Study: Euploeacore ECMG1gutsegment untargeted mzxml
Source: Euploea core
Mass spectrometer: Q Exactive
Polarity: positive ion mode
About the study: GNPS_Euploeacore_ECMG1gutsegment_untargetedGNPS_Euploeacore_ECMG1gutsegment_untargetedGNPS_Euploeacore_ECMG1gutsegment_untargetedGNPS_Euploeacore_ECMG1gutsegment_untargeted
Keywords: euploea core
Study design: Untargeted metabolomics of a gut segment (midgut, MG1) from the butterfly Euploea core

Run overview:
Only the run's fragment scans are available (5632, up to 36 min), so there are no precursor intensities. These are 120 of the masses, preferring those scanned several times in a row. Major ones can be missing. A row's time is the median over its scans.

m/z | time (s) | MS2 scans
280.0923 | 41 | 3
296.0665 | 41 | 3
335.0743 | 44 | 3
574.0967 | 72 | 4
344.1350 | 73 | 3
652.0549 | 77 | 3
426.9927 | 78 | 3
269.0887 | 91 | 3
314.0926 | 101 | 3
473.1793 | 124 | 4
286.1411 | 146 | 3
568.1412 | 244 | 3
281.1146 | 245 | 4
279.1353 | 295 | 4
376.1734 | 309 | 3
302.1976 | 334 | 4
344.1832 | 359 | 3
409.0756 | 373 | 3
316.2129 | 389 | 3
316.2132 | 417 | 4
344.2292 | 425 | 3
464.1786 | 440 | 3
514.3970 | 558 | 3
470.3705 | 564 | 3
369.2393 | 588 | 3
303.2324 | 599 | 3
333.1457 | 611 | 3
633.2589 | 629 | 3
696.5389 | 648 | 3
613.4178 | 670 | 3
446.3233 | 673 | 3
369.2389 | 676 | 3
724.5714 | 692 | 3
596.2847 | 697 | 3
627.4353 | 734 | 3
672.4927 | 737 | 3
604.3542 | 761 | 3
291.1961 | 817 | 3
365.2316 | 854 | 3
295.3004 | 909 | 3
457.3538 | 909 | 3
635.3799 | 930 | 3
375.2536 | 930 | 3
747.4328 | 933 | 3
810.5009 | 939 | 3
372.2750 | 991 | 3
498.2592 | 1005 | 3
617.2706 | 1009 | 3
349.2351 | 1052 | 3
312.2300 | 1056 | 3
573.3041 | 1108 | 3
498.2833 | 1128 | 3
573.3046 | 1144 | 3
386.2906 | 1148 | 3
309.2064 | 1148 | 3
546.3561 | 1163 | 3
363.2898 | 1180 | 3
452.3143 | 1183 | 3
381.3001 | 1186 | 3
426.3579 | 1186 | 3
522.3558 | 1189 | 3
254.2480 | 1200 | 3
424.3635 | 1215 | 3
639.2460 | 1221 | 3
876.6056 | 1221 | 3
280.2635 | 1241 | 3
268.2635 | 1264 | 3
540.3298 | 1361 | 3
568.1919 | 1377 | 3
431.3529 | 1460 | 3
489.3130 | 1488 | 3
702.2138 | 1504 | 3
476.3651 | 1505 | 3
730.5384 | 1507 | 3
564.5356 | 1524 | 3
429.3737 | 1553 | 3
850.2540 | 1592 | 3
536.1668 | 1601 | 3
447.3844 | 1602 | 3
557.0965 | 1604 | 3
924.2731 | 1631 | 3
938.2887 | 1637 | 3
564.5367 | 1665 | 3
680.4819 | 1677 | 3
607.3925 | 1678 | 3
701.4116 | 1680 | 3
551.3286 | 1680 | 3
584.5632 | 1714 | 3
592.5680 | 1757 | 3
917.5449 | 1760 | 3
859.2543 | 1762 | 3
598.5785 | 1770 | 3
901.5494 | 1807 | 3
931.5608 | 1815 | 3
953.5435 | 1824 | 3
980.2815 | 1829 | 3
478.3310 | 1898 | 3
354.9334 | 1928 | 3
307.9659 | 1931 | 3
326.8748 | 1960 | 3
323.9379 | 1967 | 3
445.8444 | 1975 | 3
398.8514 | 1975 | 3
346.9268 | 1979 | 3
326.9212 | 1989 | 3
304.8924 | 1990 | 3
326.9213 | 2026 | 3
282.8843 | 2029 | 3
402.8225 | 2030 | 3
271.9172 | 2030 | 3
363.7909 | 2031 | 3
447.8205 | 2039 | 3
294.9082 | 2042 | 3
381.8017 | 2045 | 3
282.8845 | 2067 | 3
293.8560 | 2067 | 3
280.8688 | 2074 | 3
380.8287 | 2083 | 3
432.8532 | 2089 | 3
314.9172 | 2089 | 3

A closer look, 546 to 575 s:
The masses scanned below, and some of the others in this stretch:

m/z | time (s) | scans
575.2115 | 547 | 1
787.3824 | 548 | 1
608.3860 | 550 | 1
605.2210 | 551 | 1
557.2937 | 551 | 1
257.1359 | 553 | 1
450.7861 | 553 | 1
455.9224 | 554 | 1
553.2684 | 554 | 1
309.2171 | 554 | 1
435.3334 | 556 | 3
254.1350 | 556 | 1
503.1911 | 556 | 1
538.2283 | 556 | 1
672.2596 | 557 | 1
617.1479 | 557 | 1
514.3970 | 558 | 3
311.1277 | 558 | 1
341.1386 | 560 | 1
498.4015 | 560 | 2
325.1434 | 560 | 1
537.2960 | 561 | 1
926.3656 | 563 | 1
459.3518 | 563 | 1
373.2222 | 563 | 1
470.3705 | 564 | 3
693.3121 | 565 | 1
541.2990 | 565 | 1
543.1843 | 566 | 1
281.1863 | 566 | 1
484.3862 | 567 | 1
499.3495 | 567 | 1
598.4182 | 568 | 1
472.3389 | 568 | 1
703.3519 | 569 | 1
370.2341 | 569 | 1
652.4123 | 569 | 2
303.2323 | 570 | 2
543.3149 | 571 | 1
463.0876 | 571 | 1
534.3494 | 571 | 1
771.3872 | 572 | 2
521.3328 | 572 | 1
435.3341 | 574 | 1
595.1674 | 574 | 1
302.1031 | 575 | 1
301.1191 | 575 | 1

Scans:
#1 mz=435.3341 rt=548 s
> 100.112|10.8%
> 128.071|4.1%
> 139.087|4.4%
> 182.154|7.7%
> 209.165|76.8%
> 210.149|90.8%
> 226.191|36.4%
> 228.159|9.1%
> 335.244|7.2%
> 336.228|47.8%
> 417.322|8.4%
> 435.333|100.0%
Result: Likely formula C24H42N4O3 ([M+H]+, ion C24H43N4O3+). (p = 0.74).
Peaks: 435.333 precursor | 417.322 C24H41N4O2+ (H2O lost) | 336.228 C18H30N3O3+ (C6H13N lost) | 335.244 C18H31N4O2+ | 228.159 C12H22NO3+ | 226.191 C12H24N3O+ | 210.149 C12H20NO2+ | 209.165 C12H21N2O+ | 182.154 C11H20NO+ | 139.087 C7H11N2O+ | 128.071 C6H10NO2+ | 100.112 C6H14N+

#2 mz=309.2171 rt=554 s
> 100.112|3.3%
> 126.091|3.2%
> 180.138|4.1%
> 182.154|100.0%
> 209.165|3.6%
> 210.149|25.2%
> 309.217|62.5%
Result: Likely formula C17H28N2O3 ([M+H]+, ion C17H29N2O3+). (p = 0.78).
Peaks: 309.217 precursor | 210.149 C12H20NO2+ (C5H9NO lost) | 182.154 C11H20NO+ | 180.138 C11H18NO+

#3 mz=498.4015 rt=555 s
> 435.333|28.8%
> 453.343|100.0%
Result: Neutral losses: C2H7N to 453.343.

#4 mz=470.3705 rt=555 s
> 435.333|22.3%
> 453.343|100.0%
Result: Tentative composition C24H48N5O4+. The call may need more than this one scan. (p = 0.52).
Peaks: 453.343 C24H45N4O4+ (NH3 lost) | 435.333 C24H43N4O3+ (H2O + NH3 lost)

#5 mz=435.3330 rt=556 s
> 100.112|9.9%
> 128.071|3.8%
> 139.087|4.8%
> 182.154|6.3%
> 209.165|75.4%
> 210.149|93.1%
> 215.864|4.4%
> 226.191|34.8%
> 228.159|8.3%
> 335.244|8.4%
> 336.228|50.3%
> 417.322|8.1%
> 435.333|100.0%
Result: Likely formula C24H42N4O3 ([M+H]+, ion C24H43N4O3+). (p = 0.74).
Peaks: 435.333 precursor | 417.322 C24H41N4O2+ (H2O lost) | 336.228 C18H30N3O3+ (C6H13N lost) | 335.244 C18H31N4O2+ | 228.159 C12H22NO3+ | 226.191 C12H24N3O+ | 210.149 C12H20NO2+ | 209.165 C12H21N2O+ | 182.154 C11H20NO+ | 139.087 C7H11N2O+ | 128.071 C6H10NO2+ | 100.112 C6H14N+

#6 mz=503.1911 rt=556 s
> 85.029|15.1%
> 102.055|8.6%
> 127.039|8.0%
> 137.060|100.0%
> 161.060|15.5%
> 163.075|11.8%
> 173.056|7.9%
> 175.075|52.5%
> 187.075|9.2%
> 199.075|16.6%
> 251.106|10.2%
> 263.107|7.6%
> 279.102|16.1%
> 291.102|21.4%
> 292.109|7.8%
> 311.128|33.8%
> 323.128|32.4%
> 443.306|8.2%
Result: Composition C26H31O10+; not identified further. (p = 1.00).
Peaks: 323.128 C20H19O4+ | 311.128 C19H19O4+ | 291.102 C19H15O3+ | 279.102 C18H15O3+ | 263.107 C18H15O2+ | 251.106 C17H15O2+ | 199.075 C13H11O2+ | 187.075 C12H11O2+ | 175.075 C11H11O2+ | 163.075 C10H11O2+ | 161.060 C10H9O2+ | 137.060 C8H9O2+ | 127.039 C6H7O3+ | 85.029 C4H5O2+

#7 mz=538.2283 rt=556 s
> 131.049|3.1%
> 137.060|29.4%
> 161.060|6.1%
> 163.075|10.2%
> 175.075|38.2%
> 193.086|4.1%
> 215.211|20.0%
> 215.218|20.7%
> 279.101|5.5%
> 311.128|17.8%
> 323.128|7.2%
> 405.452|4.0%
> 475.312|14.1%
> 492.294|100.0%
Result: Likely formula C26H32O11 ([M+NH4]+, ion C26H36NO11+). Some main peaks are unassigned, so the spectrum may be mixed.

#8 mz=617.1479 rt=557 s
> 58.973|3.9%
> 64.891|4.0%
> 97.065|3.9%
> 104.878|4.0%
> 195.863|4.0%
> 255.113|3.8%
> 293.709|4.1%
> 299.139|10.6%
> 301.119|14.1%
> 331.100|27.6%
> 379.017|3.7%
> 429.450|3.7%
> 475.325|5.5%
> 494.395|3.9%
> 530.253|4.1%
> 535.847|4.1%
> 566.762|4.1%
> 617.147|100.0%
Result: [M+Na]+ of C27H30O15; a weak lead is kaempferol-3-O-rutinoside, CC1OC(OCC2OC(Oc3c(-c4ccc(O)cc4)oc4cc(O)cc(O)c4c3=O)C(O)C(O)C2O)C(O)C(O)C1O or something close to it.

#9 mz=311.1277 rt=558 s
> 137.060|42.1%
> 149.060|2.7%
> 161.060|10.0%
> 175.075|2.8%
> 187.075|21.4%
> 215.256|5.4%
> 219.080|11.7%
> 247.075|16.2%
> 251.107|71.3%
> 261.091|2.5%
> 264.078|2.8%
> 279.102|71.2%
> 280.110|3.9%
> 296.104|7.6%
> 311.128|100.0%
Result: Composition C19H19O4+; not identified further. (p = 0.99).
Peaks: 311.128 precursor | 296.104 C18H16O4+• | 279.102 C18H15O3+ (CH4O lost) | 251.107 C17H15O2+ (C2H4O2 lost) | 247.075 C17H11O2+ | 219.080 C16H11O+ (C3H8O3 lost) | 187.075 C12H11O2+ | 161.060 C10H9O2+ | 137.060 C8H9O2+

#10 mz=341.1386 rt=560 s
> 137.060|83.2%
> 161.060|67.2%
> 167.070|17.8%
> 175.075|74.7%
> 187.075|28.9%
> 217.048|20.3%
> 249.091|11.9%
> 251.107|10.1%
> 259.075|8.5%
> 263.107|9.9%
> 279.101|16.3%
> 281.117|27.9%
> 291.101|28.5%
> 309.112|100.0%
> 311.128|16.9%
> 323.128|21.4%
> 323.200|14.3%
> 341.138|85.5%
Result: Composition C20H21O5+; not identified further. (p = 1.00).
Peaks: 341.138 precursor | 323.128 C20H19O4+ (H2O lost) | 311.128 C19H19O4+ (CH2O lost) | 309.112 C19H17O4+ (CH4O lost) | 291.101 C19H15O3+ | 281.117 C18H17O3+ (C2H4O2 lost) | 279.101 C18H15O3+ (C2H6O2 lost) | 263.107 C18H15O2+ (C2H6O3 lost) | 259.075 C18H11O2+ | 251.107 C17H15O2+ (C3H6O3 lost) | 249.091 C17H13O2+ (C3H8O3 lost) | 187.075 C12H11O2+ | 175.075 C11H11O2+ | 167.070 C9H11O3+ | 161.060 C10H9O2+ | 137.060 C8H9O2+

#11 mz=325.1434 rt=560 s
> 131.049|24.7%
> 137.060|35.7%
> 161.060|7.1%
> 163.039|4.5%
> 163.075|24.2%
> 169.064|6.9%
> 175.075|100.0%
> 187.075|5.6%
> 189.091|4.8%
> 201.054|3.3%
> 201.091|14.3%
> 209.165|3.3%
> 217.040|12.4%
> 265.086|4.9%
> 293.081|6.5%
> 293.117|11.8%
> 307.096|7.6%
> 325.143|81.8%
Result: Composition C20H21O4+; not identified further. (p = 0.99).
Peaks: 325.143 precursor | 293.117 C19H17O3+ (CH4O lost) | 265.086 C17H13O3+ (C3H8O lost) | 201.091 C13H13O2+ | 189.091 C12H13O2+ | 187.075 C12H11O2+ | 175.075 C11H11O2+ | 169.064 C12H9O+ | 163.075 C10H11O2+ | 163.039 C9H7O3+ | 161.060 C10H9O2+ | 137.060 C8H9O2+ | 131.049 C9H7O+
Possible structures for C20H22O5 [M+H-H2O]+ (probability): COc1cc(C=CCOCC=Cc2ccc(O)c(OC)c2)ccc1O, p=10% | COc1cc(C2CCc3cc(C=CCO)cc(OC)c3O2)ccc1O, p=5% | other, p=85%

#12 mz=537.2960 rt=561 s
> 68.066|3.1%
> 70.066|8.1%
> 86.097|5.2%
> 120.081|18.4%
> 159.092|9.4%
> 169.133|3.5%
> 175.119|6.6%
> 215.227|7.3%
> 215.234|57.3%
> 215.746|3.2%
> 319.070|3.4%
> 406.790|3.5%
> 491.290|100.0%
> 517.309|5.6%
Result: Neutral losses: CH2O2 to 491.290. By mass alone: 159.092 C10H11N2+, 120.081 C8H10N+, 86.097 C5H12N+, 70.066 C4H8N+.

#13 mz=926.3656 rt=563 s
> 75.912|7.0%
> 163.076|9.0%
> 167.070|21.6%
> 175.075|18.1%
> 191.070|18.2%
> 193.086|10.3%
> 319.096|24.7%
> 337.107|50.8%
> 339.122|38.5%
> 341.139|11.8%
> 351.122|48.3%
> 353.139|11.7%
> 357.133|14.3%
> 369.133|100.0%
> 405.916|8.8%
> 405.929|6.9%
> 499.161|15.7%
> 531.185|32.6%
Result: Likely formula C43H56O21 ([M+NH4]+, ion C43H60NO21+). (p = 0.90).
Peaks: 531.185 C27H31O11+ | 499.161 C26H27O10+ | 369.133 C21H21O6+ | 357.133 C20H21O6+ | 353.139 C21H21O5+ | 351.122 C21H19O5+ | 341.139 C20H21O5+ | 339.122 C20H19O5+ | 337.107 C20H17O5+ | 319.096 C20H15O4+ | 193.086 C11H13O3+ | 191.070 C11H11O3+ | 175.075 C11H11O2+ | 167.070 C9H11O3+ | 163.076 C10H11O2+

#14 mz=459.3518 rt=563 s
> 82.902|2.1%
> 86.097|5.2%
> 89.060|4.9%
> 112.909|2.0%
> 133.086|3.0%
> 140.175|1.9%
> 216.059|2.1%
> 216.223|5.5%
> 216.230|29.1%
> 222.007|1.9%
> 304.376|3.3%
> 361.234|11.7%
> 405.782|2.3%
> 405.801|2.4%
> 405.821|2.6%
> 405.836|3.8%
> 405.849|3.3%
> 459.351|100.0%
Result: By mass alone: 133.086 C6H13O3+, 89.060 C4H9O2+, 86.097 C5H12N+.

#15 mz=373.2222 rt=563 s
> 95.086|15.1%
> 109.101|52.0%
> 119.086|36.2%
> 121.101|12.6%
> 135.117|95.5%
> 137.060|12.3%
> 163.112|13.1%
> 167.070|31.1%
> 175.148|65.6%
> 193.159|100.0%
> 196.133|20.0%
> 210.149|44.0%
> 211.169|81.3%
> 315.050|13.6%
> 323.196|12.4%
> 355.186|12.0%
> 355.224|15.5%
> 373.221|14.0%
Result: Likely formula C19H32O7 ([M+H]+, ion C19H33O7+). (p = 0.85).
Peaks: 373.221 precursor | 211.169 C13H23O2+ | 193.159 C13H21O+ | 175.148 C13H19+ | 167.070 C9H11O3+ | 163.112 C11H15O+ | 137.060 C8H9O2+ | 135.117 C10H15+ | 121.101 C9H13+ | 119.086 C9H11+ | 109.101 C8H13+ | 95.086 C7H11+

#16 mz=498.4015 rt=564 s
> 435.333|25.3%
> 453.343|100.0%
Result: Neutral losses: C2H7N to 453.343.

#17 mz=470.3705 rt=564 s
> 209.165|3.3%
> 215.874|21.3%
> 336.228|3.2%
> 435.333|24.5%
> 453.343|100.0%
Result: Tentative composition C24H48N5O4+. The call may need more than this one scan. (p = 0.68).
Peaks: 453.343 C24H45N4O4+ (NH3 lost) | 435.333 C24H43N4O3+ (H2O + NH3 lost)

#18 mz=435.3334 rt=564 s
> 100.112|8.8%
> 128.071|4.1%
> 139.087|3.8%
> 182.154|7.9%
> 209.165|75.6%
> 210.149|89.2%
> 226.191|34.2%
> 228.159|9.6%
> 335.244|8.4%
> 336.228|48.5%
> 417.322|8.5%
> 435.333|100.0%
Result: Likely formula C24H42N4O3 ([M+H]+, ion C24H43N4O3+). (p = 0.74).
Peaks: 435.333 precursor | 417.322 C24H41N4O2+ (H2O lost) | 336.228 C18H30N3O3+ (C6H13N lost) | 335.244 C18H31N4O2+ | 228.159 C12H22NO3+ | 226.191 C12H24N3O+ | 210.149 C12H20NO2+ | 209.165 C12H21N2O+ | 182.154 C11H20NO+ | 139.087 C7H11N2O+ | 128.071 C6H10NO2+ | 100.112 C6H14N+

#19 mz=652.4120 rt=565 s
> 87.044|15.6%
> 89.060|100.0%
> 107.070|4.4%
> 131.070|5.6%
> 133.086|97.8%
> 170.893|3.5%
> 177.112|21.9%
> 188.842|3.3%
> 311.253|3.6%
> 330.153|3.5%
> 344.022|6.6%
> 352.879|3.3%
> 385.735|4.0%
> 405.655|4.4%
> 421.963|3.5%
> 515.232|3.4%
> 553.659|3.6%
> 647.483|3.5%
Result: Likely HO-PEG14-OH, OCCOCCOCCOCCOCCOCCOCCOCCOCCOCCOCCOCCOCCOCCO (C28H58O15, [M+NH4]+). (p = 0.84). Likely class: Organooxygen compounds.
Peaks: 177.112 C8H17O4+ (piece *CCOCCOCCOCCO) | 133.086 C6H13O3+ (piece *CCOCCOCCO) | 131.070 C6H11O3+ | 107.070 C4H11O3+ (piece *OCCOCCO) | 89.060 C4H9O2+ (piece *CCOCCO) | 87.044 C4H7O2+
Possible structures for C28H58O15 [M+NH4]+ (probability): HO-PEG14-OH, OCCOCCOCCOCCOCCOCCOCCOCCOCCOCCOCCOCCOCCOCCO, p=84% | other, p=16%

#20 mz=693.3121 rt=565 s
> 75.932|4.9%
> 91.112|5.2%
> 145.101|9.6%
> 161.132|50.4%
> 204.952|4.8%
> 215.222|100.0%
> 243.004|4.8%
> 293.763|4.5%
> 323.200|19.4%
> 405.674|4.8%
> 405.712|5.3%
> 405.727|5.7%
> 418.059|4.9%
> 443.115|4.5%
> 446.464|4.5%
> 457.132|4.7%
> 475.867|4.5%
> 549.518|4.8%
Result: By mass alone: 161.132 C12H17+, 145.101 C11H13+.

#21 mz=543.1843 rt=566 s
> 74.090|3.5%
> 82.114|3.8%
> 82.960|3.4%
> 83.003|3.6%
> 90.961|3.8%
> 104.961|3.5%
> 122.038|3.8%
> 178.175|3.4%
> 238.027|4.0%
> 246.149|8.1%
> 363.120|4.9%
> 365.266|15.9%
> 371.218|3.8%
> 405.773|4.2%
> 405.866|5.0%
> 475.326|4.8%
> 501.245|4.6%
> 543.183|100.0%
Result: Tentative composition C26H32NaO11+.

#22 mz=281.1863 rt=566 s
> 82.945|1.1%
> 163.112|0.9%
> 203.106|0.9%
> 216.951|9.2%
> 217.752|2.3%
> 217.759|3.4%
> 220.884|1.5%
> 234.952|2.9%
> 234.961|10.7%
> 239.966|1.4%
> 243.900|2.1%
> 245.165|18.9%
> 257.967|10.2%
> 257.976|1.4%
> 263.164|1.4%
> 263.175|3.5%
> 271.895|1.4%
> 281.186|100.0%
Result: Likely formula C15H24N2O3 ([M+H]+, ion C15H25N2O3+).

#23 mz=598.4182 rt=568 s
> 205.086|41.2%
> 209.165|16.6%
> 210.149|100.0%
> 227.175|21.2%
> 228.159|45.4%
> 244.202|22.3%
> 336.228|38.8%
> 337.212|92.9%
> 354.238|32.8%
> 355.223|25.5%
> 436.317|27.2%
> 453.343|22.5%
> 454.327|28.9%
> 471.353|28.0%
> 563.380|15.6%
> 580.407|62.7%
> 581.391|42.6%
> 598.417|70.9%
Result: Likely formula C30H55N5O7 ([M+H]+, ion C30H56N5O7+). (p = 0.87). Likely class: Fatty Acyls.
Peaks: 598.417 precursor | 581.391 C30H53N4O7+ (NH3 lost) | 580.407 C30H54N5O6+ (H2O lost) | 563.380 C30H51N4O6+ (H2O + NH3 lost) | 471.353 C24H47N4O5+ | 454.327 C24H44N3O5+ | 453.343 C24H45N4O4+ | 436.317 C24H42N3O4+ | 355.223 C18H31N2O5+ | 354.238 C18H32N3O4+ | 337.212 C18H29N2O4+ | 336.228 C18H30N3O3+ | 244.202 C12H26N3O2+ | 228.159 C12H22NO3+ | 227.175 C12H23N2O2+ | 210.149 C12H20NO2+ | 209.165 C12H21N2O+ | 205.086 C12H13O3+

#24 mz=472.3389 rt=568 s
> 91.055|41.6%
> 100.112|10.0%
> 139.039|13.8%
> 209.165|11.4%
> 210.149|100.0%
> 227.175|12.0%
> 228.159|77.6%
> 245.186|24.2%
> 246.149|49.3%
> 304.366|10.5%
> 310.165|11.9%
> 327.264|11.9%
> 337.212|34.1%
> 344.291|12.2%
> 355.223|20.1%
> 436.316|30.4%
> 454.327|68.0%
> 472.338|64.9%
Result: Tentative composition C24H46N3O6+. (p = 0.80).
Peaks: 472.338 precursor | 454.327 C24H44N3O5+ (H2O lost) | 436.316 C24H42N3O4+ (2 H2O lost) | 355.223 C18H31N2O5+ | 344.291 C18H38N3O3+ | 327.264 C18H35N2O3+ | 246.149 C15H20NO2+ | 245.186 C12H25N2O3+ | 228.159 C12H22NO3+ | 227.175 C12H23N2O2+ | 210.149 C12H20NO2+ | 209.165 C12H21N2O+ | 139.039 C7H7O3+ | 100.112 C6H14N+ | 91.055 C7H7+

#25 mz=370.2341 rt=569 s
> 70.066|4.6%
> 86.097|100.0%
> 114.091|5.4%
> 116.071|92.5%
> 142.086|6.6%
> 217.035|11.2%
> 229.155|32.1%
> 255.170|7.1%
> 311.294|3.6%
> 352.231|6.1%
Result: Likely formula C18H31N3O5 ([M+H]+, ion C18H32N3O5+). (p = 0.96). Likely class: Carboxylic acids and derivatives.
Peaks: 255.170 C13H23N2O3+ | 229.155 C11H21N2O3+ | 142.086 C7H12NO2+ | 116.071 C5H10NO2+ | 114.091 C6H12NO+ | 86.097 C5H12N+ | 70.066 C4H8N+

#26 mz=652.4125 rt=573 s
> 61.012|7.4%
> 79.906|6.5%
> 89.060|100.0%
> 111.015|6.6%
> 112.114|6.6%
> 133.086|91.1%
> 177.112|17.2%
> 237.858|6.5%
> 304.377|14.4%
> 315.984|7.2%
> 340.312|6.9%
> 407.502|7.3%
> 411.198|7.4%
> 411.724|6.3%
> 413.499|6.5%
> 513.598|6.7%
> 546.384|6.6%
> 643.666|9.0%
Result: Likely HO-PEG14-OH, OCCOCCOCCOCCOCCOCCOCCOCCOCCOCCOCCOCCOCCOCCO (C28H58O15, [M+NH4]+). A better scan would help confirm this. (p = 0.79).
Peaks: 177.112 C8H17O4+ (piece *CCOCCOCCOCCO) | 133.086 C6H13O3+ (piece *CCOCCOCCO) | 89.060 C4H9O2+ (piece *CCOCCO)
Possible structures for C28H58O15 [M+NH4]+ (probability): HO-PEG14-OH, OCCOCCOCCOCCOCCOCCOCCOCCOCCOCCOCCOCCOCCOCCO, p=79% | other, p=21%

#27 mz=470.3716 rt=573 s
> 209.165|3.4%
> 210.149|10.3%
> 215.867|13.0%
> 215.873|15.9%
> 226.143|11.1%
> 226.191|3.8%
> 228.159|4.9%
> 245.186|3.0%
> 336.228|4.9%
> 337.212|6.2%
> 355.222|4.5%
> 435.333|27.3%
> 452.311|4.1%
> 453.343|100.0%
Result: Likely formula C24H44N4O4 ([M+NH4]+, ion C24H48N5O4+). (p = 0.90).
Peaks: 453.343 C24H45N4O4+ (NH3 lost) | 435.333 C24H43N4O3+ (H2O + NH3 lost) | 228.159 C12H22NO3+ | 226.143 C12H20NO3+ | 210.149 C12H20NO2+
Possible structures for C24H44N4O4 [M+NH4]+ (probability): O=C1CCCCC(=O)NCCCCCCNC(=O)CCCCC(=O)NCCCCCCN1, p=22% | O=C1CCCCCNC(=O)CCCCCNC(=O)CCCCCNC(=O)CCCCCN1, p=11% | other, p=67%

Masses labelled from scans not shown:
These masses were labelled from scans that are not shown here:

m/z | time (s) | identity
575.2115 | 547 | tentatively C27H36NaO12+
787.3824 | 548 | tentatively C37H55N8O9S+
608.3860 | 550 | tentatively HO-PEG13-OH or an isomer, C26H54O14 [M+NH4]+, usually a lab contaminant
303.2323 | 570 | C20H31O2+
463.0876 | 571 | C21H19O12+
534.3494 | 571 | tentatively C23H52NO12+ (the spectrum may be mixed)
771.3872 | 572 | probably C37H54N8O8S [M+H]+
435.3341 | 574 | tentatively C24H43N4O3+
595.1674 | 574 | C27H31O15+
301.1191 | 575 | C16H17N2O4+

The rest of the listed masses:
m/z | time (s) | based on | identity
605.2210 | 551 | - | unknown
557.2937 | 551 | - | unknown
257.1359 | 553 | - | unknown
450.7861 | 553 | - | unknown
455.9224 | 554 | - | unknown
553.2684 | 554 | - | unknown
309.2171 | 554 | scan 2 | probably C17H28N2O3 [M+H]+
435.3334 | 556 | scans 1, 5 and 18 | probably C24H42N4O3 [M+H]+
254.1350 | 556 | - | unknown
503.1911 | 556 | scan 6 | C26H31O10+
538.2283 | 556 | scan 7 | probably C26H32O11 [M+NH4]+ (the spectrum may be mixed)
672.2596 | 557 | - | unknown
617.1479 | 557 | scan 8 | tentatively kaempferol-3-O-rutinoside or an isomer, C27H30O15 [M+Na]+
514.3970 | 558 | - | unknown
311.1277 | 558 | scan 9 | C19H19O4+
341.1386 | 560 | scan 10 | C20H21O5+
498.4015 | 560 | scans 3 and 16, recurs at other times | unknown (perhaps background, or a peak's tail)
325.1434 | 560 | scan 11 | C20H21O4+
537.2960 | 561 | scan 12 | unknown
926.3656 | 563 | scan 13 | probably C43H56O21 [M+NH4]+
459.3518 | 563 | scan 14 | unknown
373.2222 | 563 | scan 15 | probably C19H32O7 [M+H]+
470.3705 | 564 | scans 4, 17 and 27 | probably C24H44N4O4 [M+NH4]+
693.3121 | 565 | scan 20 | unknown
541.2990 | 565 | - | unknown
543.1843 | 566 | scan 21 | tentatively C26H32NaO11+
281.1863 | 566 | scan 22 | probably C15H24N2O3 [M+H]+
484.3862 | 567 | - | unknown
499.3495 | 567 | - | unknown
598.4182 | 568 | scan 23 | probably C30H55N5O7 [M+H]+
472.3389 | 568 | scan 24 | tentatively C24H46N3O6+
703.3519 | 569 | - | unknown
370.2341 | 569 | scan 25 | probably C18H31N3O5 [M+H]+
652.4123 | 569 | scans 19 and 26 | likely HO-PEG14-OH, C28H58O15 [M+NH4]+, usually a lab contaminant
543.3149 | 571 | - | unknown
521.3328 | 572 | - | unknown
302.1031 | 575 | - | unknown